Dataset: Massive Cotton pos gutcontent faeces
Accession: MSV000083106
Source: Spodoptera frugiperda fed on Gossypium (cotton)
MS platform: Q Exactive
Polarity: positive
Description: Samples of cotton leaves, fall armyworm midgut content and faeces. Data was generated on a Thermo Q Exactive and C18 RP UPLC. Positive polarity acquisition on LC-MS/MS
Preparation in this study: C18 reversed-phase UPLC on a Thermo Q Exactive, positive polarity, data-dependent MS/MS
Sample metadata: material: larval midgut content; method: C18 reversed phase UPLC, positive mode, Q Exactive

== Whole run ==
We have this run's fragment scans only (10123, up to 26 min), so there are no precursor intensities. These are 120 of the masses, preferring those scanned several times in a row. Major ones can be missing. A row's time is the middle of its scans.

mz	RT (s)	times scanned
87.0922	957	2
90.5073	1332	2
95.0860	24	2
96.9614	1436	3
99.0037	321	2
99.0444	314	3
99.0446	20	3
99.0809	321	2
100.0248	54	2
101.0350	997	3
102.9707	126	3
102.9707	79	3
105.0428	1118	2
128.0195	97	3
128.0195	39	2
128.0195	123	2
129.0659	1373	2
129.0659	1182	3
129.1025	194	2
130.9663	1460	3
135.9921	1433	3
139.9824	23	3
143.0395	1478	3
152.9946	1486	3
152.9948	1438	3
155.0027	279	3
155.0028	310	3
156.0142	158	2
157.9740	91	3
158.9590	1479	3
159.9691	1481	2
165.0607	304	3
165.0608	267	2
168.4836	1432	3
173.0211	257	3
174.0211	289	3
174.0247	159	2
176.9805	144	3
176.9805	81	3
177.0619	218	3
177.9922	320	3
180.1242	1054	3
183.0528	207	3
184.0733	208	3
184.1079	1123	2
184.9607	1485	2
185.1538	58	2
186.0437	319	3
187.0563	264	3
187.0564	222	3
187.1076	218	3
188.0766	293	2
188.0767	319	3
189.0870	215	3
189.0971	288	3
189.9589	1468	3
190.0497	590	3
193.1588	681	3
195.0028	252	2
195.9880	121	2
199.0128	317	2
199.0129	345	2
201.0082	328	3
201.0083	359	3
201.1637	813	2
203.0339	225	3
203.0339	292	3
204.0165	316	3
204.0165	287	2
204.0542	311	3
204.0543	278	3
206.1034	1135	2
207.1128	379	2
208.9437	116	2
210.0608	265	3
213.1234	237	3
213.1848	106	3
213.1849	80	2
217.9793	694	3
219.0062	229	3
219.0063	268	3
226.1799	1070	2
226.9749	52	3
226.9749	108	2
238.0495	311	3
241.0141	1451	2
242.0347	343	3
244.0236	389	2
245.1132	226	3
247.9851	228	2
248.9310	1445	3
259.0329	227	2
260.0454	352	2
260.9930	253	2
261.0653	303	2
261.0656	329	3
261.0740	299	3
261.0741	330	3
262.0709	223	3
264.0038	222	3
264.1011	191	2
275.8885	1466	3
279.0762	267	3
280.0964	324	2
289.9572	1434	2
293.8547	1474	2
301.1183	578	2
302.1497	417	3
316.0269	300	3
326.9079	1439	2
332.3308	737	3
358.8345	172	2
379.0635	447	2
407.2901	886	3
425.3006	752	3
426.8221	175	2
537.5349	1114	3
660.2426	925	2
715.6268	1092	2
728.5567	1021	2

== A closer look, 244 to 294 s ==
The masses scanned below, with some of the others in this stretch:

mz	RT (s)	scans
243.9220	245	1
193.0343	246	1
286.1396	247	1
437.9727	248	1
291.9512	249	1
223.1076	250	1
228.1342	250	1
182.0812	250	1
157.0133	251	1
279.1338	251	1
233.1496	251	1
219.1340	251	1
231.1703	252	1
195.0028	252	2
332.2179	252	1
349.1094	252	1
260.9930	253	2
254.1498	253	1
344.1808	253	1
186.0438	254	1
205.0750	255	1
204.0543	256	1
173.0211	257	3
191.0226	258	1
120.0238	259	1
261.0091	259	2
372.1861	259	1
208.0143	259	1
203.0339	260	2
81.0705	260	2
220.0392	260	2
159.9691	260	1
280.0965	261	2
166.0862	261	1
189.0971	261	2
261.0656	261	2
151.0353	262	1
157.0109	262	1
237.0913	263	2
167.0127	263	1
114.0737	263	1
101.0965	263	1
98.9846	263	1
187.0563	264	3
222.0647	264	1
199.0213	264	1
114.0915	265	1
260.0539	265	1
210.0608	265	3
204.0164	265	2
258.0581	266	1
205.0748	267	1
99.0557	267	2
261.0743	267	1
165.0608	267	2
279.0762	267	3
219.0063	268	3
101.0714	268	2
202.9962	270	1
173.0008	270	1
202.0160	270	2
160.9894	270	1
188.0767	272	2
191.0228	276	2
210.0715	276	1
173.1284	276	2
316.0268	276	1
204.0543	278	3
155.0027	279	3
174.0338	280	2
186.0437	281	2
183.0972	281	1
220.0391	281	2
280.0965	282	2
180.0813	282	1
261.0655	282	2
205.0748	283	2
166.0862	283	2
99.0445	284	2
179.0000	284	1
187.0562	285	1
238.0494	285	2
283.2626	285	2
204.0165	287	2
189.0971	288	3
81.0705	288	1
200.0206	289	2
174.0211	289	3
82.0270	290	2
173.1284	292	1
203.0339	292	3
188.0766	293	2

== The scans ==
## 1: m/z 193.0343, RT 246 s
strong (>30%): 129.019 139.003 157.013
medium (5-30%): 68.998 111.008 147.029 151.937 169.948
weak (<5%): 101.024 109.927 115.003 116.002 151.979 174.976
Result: Putatively Citric acid (C6H8O7, [M+H]+): O=C(O)CC(O)(CC(=O)O)C(=O)O Regioisomers cannot be ruled out by MS2.
Annotated peaks:
68.998 C3HO2+ loss of C3H8O5
111.008 C5H3O3+
115.003 C4H3O4+ loss of C2H6O3
129.019 C5H5O4+ loss of CH2O2 + H2O
147.029 C5H7O5+ loss of CH2O2
157.013 C6H5O5+ loss of 2 H2O

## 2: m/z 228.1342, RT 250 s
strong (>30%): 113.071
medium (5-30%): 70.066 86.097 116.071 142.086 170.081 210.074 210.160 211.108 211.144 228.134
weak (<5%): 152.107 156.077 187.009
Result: C10H18N3O3+; most likely C10H17N3O3 as [M+H]+. No structure assigned. Estimated probability 0.95.
Annotated peaks:
70.066 C4H8N+ loss of C6H10N2O3
86.097 C5H12N+ loss of C5H6N2O3
113.071 C5H9N2O+ loss of C5H9NO2
116.071 C5H10NO2+ loss of C5H8N2O
142.086 C7H12NO2+ loss of C3H6N2O
152.107 C9H14NO+ loss of CH4N2O2
170.081 C8H12NO3+ loss of C2H6N2
211.108 C10H15N2O3+ loss of NH3
228.134 C10H18N3O3+ (precursor)

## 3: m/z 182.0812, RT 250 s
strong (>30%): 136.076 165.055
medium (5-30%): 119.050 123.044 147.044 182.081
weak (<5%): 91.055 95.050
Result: [M+H]+, C9H11NO3, NC(Cc1ccc(O)cc1)C(=O)O, Tyrosine [level 2].
Annotated peaks:
91.055 C7H7+ loss of C2H5NO3
95.050 C6H7O+ loss of C3H5NO2
119.050 C8H7O+ loss of CH5NO2
123.044 C7H7O2+ loss of C2H5NO
136.076 C8H10NO+ loss of CH2O2
147.044 C9H7O2+ loss of H2O + NH3
165.055 C9H9O3+ loss of NH3
182.081 C9H12NO3+ (precursor)

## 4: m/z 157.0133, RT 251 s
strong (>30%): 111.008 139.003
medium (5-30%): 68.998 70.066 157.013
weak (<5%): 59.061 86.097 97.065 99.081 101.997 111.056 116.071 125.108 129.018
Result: Elutes with scan 1, and the two masses fit one molecule, C6H8O7, as [M+H]+ there and [M+H-2H2O]+ here. That would make the ion C6H5O5+.
Annotated peaks:
68.998 C3HO2+ loss of C3H4O3
111.008 C5H3O3+ loss of CH2O2
129.018 C5H5O4+ loss of CO
157.013 C6H5O5+ (precursor)

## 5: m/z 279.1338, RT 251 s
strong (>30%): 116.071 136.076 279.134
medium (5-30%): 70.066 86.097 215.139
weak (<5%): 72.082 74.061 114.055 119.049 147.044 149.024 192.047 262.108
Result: C14H19N2O4+; most likely C14H18N2O4 as [M+H]+. No structure assigned. Estimated probability 0.98.
Annotated peaks:
70.066 C4H8N+
86.097 C5H12N+ loss of C9H7NO4
114.055 C5H8NO2+ loss of C9H11NO2
116.071 C5H10NO2+ loss of C9H9NO2
136.076 C8H10NO+ loss of C6H9NO3
262.108 C14H16NO4+ loss of NH3
279.134 C14H19N2O4+ (precursor)

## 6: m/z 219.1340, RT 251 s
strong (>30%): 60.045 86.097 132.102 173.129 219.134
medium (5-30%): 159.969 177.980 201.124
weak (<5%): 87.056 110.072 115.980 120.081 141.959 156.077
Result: Neutral formula C9H18N2O4 ([M+H]+); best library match Serylleucine, SMILES N(C(=O)C(N)CO)C(CC(C)C)C(=O)O. The isomer Ser-Ile (CCC(C)C(NC(=O)C(N)CO)C(=O)O) fits about as well.
Annotated peaks:
60.045 C2H6NO+ loss of C7H13NO3
86.097 C5H12N+ loss of C4H7NO4
87.056 C3H7N2O+ loss of C6H12O3
132.102 C6H14NO2+ loss of C3H5NO2
173.129 C8H17N2O2+ loss of CH2O2
201.124 C9H17N2O3+ loss of H2O
219.134 C9H19N2O4+ (precursor)

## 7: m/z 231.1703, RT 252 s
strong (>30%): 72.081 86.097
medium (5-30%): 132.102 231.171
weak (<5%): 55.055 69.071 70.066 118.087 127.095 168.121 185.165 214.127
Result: ValylIsoleucine, C11H22N2O3, [M+H]+, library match (level 2). SMILES C(C)C(C)C(NC(=O)C(N)C(C)C)C(=O)O Isomers are not excluded.
Annotated peaks:
55.055 C4H7+ loss of C7H16N2O3
70.066 C4H8N+ loss of C7H15NO3
72.081 C4H10N+ loss of C7H13NO3
86.097 C5H12N+ loss of C6H11NO3
132.102 C6H14NO2+ loss of C5H9NO
185.165 C10H21N2O+ loss of CH2O2
231.171 C11H23N2O3+ (precursor)

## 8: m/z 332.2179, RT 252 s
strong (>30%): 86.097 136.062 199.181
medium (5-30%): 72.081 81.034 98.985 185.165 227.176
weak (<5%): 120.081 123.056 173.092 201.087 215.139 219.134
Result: Best ion formula, uncertain: C15H30N3O5+. Estimated probability 0.86.
Chance of each structure for C15H29N3O5 [M+H]+:
Marimastat, CNC(=O)C(NC(=O)C(CC(C)C)C(O)C(=O)NO)C(C)(C)C 19%
Ile-Leu-Ser, CCC(C)C(N)C(=O)NC(CC(C)C)C(=O)NC(CO)C(=O)O 7%
Ile-Ile-Ser, CCC(C)C(N)C(=O)NC(C(=O)NC(CO)C(=O)O)C(C)CC 6%
Leu-Ser-Leu, CC(C)CC(N)C(=O)NC(CO)C(=O)NC(CC(C)C)C(=O)O 6%
Leu-Leu-Ser, CC(C)CC(N)C(=O)NC(CC(C)C)C(=O)NC(CO)C(=O)O 6%
not listed 56%
Annotated peaks:
72.081 C4H10N+
81.034 C5H5O+
86.097 C5H12N+
185.165 C10H21N2O+ loss of C5H9NO4
199.181 C11H23N2O+ loss of C4H7NO4
219.134 C9H19N2O4+ loss of C6H11NO
227.176 C12H23N2O2+ loss of C3H7NO3

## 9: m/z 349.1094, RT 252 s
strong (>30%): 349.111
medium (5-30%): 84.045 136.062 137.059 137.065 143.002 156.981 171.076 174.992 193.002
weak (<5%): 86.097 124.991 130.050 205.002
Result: By mass alone: 136.062 C5H6N5+, 130.050 C5H8NO3+, 86.097 C5H12N+, 84.045 C4H6NO+.

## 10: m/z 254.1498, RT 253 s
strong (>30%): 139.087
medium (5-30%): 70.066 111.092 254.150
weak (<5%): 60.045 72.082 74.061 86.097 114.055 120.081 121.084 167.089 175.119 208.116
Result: Best ion formula, uncertain: C12H20N3O3+. Estimated probability 0.68.
Annotated peaks:
70.066 C4H8N+ loss of C8H12N2O3
111.092 C6H11N2+ loss of C6H9NO3
120.081 C8H10N+ loss of C4H10N2O3
139.087 C7H11N2O+ loss of C5H9NO2
254.150 C12H20N3O3+ (precursor)

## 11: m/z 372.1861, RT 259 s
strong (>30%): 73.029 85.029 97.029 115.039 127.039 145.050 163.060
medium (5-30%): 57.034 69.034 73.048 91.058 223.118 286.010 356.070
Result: C14H30NO10+; most likely C14H26O10 as [M+NH4]+. No structure assigned. Estimated probability 0.90.
Chance of each structure for C14H26O10 [M+NH4]+:
CCCOC1OC(COC2OCC(O)C(O)C2O)C(O)C(O)C1O 11%
CC(C)OC1OC(COC2OCC(O)C(O)C2O)C(O)C(O)C1O 4%
CC(C)OC1OC(COC2OCC(O)(CO)C2O)C(O)C(O)C1O 3%
not listed 82%
Annotated peaks:
57.034 C3H5O+
69.034 C4H5O+
73.029 C3H5O2+
85.029 C4H5O2+
97.029 C5H5O2+
115.039 C5H7O3+
127.039 C6H7O3+
145.050 C6H9O4+
163.060 C6H11O5+
223.118 C9H19O6+ loss of C5H11NO4

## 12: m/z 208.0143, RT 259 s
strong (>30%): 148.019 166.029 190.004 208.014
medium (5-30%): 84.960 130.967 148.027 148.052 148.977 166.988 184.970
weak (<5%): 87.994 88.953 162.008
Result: Probably not a sample metabolite as such: iron adduct ion, FeC4H12N2O4+. Estimated probability 0.50.

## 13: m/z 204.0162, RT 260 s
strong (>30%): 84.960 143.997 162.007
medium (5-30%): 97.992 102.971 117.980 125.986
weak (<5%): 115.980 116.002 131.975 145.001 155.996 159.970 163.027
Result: Reads as inorganic or metal-containing ion. Estimated probability 0.80.

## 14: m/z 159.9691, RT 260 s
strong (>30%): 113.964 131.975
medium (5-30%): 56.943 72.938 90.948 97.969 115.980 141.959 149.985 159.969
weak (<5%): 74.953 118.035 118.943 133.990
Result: Reads as inorganic or metal-containing ion. Estimated probability 0.80.

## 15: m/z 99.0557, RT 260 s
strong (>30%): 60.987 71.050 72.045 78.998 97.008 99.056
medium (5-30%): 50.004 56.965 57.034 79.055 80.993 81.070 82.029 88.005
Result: Best ion formula, uncertain: C4H7N2O+. The call may need more than this one scan.

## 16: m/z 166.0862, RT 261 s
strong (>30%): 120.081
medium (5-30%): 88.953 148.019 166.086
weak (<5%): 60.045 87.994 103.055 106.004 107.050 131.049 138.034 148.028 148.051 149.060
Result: C9H12NO2+; most likely C9H11NO2 as [M+H]+. No structure assigned. Estimated probability 0.98.
Chance of each structure for C9H11NO2 [M+H]+:
Phenylalanine, NC(Cc1ccccc1)C(=O)O 46%
not listed 54%
Annotated peaks:
120.081 C8H10N+ loss of CH2O2
166.086 C9H12NO2+ (precursor)

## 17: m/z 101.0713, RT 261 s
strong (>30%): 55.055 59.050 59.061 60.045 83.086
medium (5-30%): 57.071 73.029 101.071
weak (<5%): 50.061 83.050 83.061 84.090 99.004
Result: Best ion formula, uncertain: C4H9N2O+. Estimated probability 0.67.
Annotated peaks:
59.050 C3H7O+ loss of CH2N2
59.061 C2H7N2+ loss of C2H2O
60.045 C2H6NO+ loss of C2H3N
101.071 C4H9N2O+ (precursor)

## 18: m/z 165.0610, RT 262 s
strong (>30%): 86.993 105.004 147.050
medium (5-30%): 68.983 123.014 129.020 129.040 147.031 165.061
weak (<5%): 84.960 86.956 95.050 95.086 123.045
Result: Losses from the precursor: H2O to 147.050, C3H6 to 123.014.

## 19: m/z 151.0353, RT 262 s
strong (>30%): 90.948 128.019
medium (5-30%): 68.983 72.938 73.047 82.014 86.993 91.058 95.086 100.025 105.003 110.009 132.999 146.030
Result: Probably not a sample metabolite as such: magnesium adduct ion, MgC5H7N2O2+. This scan alone may not settle the call. Estimated probability 0.77.

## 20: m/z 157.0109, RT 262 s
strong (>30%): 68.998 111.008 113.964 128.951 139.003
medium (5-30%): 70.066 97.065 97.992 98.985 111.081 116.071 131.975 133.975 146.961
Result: Unassigned.

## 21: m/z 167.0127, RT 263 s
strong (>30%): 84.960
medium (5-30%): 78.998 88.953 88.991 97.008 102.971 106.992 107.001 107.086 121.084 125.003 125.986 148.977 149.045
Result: Probably not a sample metabolite as such: calcium adduct ion, CaC5H7N2O2+. Estimated probability 0.51.

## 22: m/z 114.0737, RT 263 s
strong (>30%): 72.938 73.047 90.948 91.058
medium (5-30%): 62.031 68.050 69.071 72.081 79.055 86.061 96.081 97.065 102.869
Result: No confident match or formula.

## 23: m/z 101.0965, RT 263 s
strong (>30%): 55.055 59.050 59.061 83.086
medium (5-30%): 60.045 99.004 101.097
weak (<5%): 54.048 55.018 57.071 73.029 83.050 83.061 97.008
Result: C6H13O+; most likely C6H12O as [M+H]+. No structure assigned. Estimated probability 0.90.
Chance of each structure for C6H12O [M+H]+:
Ethyl isopropyl ketone, CCC(=O)C(C)C 12%
Methyl isobutyl ketone, CC(=O)CC(C)C 3%
not listed 85%
Annotated peaks:
55.055 C4H7+ loss of C2H6O
57.071 C4H9+ loss of C2H4O
59.050 C3H7O+ loss of C3H6
83.086 C6H11+ loss of H2O
101.097 C6H13O+ (precursor)

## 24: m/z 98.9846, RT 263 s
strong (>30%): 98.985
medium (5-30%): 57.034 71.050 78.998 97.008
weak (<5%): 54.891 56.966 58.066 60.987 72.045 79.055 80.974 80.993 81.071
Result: Not annotated.

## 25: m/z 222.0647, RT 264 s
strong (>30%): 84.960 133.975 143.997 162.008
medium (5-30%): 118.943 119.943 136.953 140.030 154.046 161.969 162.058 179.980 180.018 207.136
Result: Probably not a sample metabolite as such: calcium adduct ion, CaC7H15N2O2Na+. Estimated probability 0.54.

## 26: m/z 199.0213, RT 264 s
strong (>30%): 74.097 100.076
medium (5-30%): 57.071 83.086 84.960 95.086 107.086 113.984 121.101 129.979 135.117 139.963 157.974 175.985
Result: Best ion formula, uncertain: C6H8NaO6+. Some main peaks are unassigned, so the spectrum may be mixed.

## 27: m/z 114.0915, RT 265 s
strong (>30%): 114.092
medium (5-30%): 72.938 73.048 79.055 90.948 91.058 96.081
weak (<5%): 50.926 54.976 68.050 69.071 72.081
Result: C6H12NO+; most likely C6H11NO as [M+H]+. No structure assigned.

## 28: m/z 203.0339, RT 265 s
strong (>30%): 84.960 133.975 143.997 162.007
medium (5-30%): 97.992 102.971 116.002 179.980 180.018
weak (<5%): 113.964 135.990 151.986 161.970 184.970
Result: Probably not a sample metabolite as such: calcium adduct ion, CaC5H11N2O4+. Estimated probability 0.66.

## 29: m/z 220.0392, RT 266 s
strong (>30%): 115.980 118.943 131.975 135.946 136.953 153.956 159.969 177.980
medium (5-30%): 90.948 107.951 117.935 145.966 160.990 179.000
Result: Reads as inorganic or metal-containing ion. Estimated probability 0.80.

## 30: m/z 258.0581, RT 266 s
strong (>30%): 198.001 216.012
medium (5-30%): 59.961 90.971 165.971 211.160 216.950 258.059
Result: Losses from the precursor: C3H6 to 216.012. Candidate ion formulas, none certain: C14H12NO2S+ 0.47.

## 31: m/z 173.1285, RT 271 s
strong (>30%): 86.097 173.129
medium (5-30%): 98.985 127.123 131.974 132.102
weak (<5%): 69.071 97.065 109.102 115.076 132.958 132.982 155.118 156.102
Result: C8H17N2O2+; most likely C8H16N2O2 as [M+H]+. No structure assigned. Estimated probability 0.95. Class: Carboxylic acids and derivatives.
Chance of each structure for C8H16N2O2 [M+H]+:
CC(N)=NC(CC(C)C)C(=O)O (in silico) 13%
not listed 87%
Annotated peaks:
69.071 C5H9+ loss of C3H8N2O2
86.097 C5H12N+ loss of C3H5NO2
97.065 C6H9O+ loss of C2H8N2O
115.076 C6H11O2+ loss of C2H6N2
127.123 C7H15N2+ loss of CH2O2
132.102 C6H14NO2+ loss of C2H3N
155.118 C8H15N2O+ loss of H2O
156.102 C8H14NO2+ loss of NH3
173.129 C8H17N2O2+ (precursor)

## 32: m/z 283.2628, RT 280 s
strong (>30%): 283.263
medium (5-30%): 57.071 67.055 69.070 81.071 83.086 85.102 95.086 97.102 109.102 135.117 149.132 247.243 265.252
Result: C18H35O2+; most likely C18H34O2 as [M+H]+. No structure assigned. Estimated probability 0.80.
Annotated peaks:
57.071 C4H9+
67.055 C5H7+
69.070 C5H9+
81.071 C6H9+
83.086 C6H11+
85.102 C6H13+ loss of C12H22O2
95.086 C7H11+ loss of C11H24O2
97.102 C7H13+ loss of C11H22O2
109.102 C8H13+ loss of C10H22O2
135.117 C10H15+
149.132 C11H17+
247.243 C18H31+ loss of 2 H2O
283.263 C18H35O2+ (precursor)

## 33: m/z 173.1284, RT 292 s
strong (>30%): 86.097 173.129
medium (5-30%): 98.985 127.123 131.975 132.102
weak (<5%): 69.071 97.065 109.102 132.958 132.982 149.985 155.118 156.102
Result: C8H17N2O2+; most likely C8H16N2O2 as [M+H]+. No structure assigned. Estimated probability 0.94. Class: Carboxylic acids and derivatives.
Chance of each structure for C8H16N2O2 [M+H]+:
CC(N)=NC(CC(C)C)C(=O)O (in silico) 13%
not listed 87%
Annotated peaks:
69.071 C5H9+ loss of C3H8N2O2
86.097 C5H12N+ loss of C3H5NO2
97.065 C6H9O+ loss of C2H8N2O
127.123 C7H15N2+ loss of CH2O2
132.102 C6H14NO2+ loss of C2H3N
155.118 C8H15N2O+ loss of H2O
156.102 C8H14NO2+ loss of NH3
173.129 C8H17N2O2+ (precursor)

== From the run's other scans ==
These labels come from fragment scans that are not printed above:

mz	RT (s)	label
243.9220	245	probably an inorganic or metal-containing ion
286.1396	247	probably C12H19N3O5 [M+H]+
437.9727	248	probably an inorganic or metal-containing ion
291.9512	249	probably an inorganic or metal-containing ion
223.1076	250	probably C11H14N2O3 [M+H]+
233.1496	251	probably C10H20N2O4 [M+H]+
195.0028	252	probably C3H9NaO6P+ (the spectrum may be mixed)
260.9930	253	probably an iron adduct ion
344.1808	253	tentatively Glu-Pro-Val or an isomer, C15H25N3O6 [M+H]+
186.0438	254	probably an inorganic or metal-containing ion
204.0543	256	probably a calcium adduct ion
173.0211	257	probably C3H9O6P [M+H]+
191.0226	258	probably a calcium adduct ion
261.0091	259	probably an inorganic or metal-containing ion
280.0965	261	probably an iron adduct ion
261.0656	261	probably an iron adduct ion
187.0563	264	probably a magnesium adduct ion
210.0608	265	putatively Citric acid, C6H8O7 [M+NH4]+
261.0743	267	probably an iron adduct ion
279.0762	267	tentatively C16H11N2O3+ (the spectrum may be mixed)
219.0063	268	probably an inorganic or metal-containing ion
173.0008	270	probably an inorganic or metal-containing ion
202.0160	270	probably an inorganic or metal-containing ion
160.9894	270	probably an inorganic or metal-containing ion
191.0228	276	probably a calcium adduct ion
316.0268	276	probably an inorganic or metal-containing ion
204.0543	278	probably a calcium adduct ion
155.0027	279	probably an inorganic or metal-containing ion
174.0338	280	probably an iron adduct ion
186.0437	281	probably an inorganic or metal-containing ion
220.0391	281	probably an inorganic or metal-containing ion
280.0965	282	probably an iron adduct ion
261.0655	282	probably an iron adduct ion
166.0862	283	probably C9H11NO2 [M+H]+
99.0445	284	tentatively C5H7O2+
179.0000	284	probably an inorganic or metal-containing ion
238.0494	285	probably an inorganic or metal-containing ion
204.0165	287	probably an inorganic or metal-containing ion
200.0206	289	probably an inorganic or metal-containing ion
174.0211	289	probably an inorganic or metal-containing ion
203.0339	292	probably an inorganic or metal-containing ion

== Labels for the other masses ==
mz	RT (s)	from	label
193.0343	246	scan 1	putatively Citric acid, C6H8O7 [M+H]+
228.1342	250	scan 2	probably C10H17N3O3 [M+H]+
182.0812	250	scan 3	putatively Tyrosine, C9H11NO3 [M+H]+
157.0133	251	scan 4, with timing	probably [M+H-2H2O]+ of the molecule that gives 193.0343 (putatively Citric acid)
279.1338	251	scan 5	probably C14H18N2O4 [M+H]+
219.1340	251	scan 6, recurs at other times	putatively Serylleucine or an isomer, C9H18N2O4 [M+H]+ (perhaps background, or a peak's tail)
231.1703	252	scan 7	putatively ValylIsoleucine or an isomer, C11H22N2O3 [M+H]+
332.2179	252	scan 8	tentatively C15H30N3O5+
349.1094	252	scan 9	unknown
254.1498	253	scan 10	tentatively C12H20N3O3+
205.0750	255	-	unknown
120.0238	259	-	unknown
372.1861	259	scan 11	probably C14H26O10 [M+NH4]+
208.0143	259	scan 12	probably an iron adduct ion
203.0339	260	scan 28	probably a calcium adduct ion
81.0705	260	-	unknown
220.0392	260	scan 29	probably an inorganic or metal-containing ion
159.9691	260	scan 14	probably an inorganic or metal-containing ion
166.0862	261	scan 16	probably C9H11NO2 [M+H]+
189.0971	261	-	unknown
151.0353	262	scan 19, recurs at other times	probably a magnesium adduct ion (perhaps background, or a peak's tail)
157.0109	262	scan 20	unknown
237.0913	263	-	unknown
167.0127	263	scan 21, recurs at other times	probably a calcium adduct ion (perhaps background, or a peak's tail)
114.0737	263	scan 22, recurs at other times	unknown (perhaps background, or a peak's tail)
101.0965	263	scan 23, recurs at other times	probably C6H12O [M+H]+ (perhaps background, or a peak's tail)
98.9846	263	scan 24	unknown
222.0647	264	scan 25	probably a calcium adduct ion
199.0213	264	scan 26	tentatively C6H8NaO6+ (the spectrum may be mixed)
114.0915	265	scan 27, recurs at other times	probably C6H11NO [M+H]+ (perhaps background, or a peak's tail)
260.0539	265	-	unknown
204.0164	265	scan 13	probably an inorganic or metal-containing ion
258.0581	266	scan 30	unknown
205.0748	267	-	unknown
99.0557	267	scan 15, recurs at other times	tentatively C4H7N2O+ (perhaps background, or a peak's tail)
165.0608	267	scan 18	unknown
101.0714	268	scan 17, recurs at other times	tentatively C4H9N2O+ (perhaps background, or a peak's tail)
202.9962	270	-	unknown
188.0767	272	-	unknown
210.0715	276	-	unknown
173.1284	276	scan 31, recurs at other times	probably C8H16N2O2 [M+H]+ (perhaps background, or a peak's tail)
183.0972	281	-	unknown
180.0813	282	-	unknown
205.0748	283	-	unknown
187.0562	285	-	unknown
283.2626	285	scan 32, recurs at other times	probably C18H34O2 [M+H]+ (perhaps background, or a peak's tail)
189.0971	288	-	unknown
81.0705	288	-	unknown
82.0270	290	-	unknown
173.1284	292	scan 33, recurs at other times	probably C8H16N2O2 [M+H]+ (perhaps background, or a peak's tail)
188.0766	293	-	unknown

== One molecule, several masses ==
- At 246 s, 2 masses probably come from one molecule, putatively Citric acid (C6H8O7): 193.0343 [M+H]+ and 157.0133 [M+H-2H2O]+.